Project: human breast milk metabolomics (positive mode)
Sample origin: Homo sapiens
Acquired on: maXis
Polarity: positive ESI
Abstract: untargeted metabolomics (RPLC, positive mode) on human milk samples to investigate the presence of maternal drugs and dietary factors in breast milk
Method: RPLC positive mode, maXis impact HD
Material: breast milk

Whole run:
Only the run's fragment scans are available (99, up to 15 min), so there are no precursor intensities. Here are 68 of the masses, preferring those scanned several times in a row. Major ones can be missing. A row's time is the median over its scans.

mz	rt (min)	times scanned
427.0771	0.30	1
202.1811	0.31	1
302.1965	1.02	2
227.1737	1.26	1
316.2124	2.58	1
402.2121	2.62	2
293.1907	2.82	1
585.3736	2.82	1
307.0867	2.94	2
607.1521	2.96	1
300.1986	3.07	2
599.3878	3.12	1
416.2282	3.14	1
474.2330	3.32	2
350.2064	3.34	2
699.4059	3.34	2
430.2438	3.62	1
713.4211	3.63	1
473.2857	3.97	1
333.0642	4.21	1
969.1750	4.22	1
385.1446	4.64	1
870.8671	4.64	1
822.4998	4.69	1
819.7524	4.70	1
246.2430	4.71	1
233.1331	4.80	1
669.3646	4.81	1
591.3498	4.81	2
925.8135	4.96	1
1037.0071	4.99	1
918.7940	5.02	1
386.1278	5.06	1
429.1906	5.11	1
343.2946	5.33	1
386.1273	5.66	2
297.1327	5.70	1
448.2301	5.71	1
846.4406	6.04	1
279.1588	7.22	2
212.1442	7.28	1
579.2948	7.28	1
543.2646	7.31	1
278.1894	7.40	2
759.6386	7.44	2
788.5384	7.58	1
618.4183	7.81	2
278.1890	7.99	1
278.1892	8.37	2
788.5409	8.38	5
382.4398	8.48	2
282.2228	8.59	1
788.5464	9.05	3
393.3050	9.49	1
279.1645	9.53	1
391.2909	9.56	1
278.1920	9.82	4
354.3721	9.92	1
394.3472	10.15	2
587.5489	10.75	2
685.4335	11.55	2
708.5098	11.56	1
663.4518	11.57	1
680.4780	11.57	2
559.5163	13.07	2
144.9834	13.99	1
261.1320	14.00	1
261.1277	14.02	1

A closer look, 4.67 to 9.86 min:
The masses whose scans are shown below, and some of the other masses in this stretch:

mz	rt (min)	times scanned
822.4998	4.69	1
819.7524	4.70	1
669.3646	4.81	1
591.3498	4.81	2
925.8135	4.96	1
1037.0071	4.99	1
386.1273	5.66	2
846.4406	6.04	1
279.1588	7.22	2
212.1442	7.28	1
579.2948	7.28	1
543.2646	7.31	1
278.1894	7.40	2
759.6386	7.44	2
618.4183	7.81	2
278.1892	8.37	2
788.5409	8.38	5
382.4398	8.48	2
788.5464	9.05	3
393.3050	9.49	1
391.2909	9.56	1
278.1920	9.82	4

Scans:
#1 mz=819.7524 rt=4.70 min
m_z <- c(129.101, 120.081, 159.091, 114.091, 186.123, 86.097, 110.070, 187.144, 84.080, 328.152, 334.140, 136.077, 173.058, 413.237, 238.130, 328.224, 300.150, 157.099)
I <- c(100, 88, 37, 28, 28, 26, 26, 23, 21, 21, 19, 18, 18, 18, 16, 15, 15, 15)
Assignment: Fragments with one fitting formula: 120.081 C8H10N+, 86.097 C5H12N+, 84.080 C5H10N+.

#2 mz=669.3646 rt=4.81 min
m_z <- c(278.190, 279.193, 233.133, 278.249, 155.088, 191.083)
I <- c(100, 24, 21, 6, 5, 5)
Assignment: Ion formula C42H50N2NaO4+; adduct and structure open.
Fragment ions:
  278.249 C18H32NO+
Candidates for C21H25NO2 [2M+Na]+, with the chance of each:
  CN(C)CCCC1(OC=O)c2ccccc2CCc2ccccc21 (in silico): 0.15
  none of these: 0.85

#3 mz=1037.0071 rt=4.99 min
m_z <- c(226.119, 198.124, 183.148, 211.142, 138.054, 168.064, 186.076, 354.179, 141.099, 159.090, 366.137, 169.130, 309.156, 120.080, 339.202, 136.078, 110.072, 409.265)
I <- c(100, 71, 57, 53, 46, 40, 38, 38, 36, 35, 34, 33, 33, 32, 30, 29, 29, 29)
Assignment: Not annotated.

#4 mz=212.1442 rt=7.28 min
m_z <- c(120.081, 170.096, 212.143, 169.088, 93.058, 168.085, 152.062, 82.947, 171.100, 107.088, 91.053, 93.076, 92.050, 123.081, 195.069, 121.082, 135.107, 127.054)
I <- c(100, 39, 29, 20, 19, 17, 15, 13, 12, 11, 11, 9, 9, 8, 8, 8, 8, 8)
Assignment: Likely formula C15H17N ([M+H]+, ion C15H18N+).
Fragment ions:
  212.143 C15H18N+ precursor
  170.096 C12H12N+ (loss of C3H6)
  127.054 C10H7+ (loss of C5H11N)
  120.081 C8H10N+ (loss of C7H8)
  92.050 C6H6N+
  91.053 C7H7+

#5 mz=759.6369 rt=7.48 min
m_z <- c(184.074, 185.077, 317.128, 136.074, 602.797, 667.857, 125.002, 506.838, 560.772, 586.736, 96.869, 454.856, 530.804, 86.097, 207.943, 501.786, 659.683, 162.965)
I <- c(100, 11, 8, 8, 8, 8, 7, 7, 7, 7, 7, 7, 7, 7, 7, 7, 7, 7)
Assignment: [M+H]+ of SM 38:1;O2, C43H87N2O6P (rule-based lipid annotation). Sum composition; the individual chains are not resolved.
Fragment ions:
  184.074 C5H15NO4P+
  86.097 C5H12N+

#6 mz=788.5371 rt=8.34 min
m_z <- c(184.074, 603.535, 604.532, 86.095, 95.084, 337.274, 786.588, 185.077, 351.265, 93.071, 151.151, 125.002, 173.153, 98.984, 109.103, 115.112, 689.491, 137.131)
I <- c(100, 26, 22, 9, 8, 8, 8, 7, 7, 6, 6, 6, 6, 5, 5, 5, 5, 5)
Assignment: Fragments with one fitting formula: 109.103 C8H13+, 93.071 C7H9+.

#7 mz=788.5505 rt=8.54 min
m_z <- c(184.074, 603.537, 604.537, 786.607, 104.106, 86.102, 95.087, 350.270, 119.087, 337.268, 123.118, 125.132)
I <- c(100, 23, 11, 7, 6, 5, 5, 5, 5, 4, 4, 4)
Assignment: Best ion formula, uncertain: C42H79NO10P+. Likely class: Glycerophospholipids.
Fragment ions:
  603.537 C39H71O4+
  350.270 C21H36NO3+
  184.074 C5H15NO4P+
  125.132 C9H17+
  123.118 C9H15+
  119.087 C9H11+
  104.106 C5H14NO+
  95.087 C7H11+

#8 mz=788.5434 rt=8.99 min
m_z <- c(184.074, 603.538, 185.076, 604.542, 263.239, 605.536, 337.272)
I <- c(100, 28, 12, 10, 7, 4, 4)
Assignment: Likely formula C42H78NO10P ([M+H]+, ion C42H79NO10P+). Likely class: Glycerophospholipids.
Fragment ions:
  605.536 C35H73O7+
  603.538 C39H71O4+
  337.272 C21H37O3+
  263.239 C18H31O+

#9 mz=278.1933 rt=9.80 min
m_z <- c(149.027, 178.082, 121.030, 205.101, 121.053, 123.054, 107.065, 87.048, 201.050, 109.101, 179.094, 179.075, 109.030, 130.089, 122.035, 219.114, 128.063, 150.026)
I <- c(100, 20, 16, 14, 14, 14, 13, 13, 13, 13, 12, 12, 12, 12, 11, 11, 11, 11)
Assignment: Best ion formula, uncertain: C20H24N+. This scan alone may not settle the call. Some main peaks are unassigned, so the spectrum may be mixed.

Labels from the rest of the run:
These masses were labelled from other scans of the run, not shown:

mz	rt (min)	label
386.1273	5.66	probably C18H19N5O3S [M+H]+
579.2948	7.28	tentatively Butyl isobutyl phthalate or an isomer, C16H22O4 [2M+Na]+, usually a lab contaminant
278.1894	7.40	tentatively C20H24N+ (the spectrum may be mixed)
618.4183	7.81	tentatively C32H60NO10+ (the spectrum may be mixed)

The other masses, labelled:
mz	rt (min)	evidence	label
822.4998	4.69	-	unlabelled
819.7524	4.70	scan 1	unlabelled
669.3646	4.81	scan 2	C42H50N2NaO4+
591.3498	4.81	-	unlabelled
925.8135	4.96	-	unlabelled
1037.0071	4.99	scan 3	unlabelled
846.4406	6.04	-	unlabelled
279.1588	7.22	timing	probably [M+H]+ of the molecule that gives 579.2948 (tentatively Butyl isobutyl phthalate or an isomer), usually a lab contaminant
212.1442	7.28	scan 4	probably C15H17N [M+H]+
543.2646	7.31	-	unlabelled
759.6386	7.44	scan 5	SM 38:1;O2, C43H87N2O6P [M+H]+
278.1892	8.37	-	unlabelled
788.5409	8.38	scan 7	tentatively C42H79NO10P+
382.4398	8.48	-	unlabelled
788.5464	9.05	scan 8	probably C42H78NO10P [M+H]+
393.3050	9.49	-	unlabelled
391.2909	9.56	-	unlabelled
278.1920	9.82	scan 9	tentatively C20H24N+ (the spectrum may be mixed)

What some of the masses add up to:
- At 7.28 min, 2 masses probably come from one molecule, tentatively Butyl isobutyl phthalate or an isomer (C16H22O4), usually a lab contaminant: 579.2948 [2M+Na]+ and 279.1588 [M+H]+.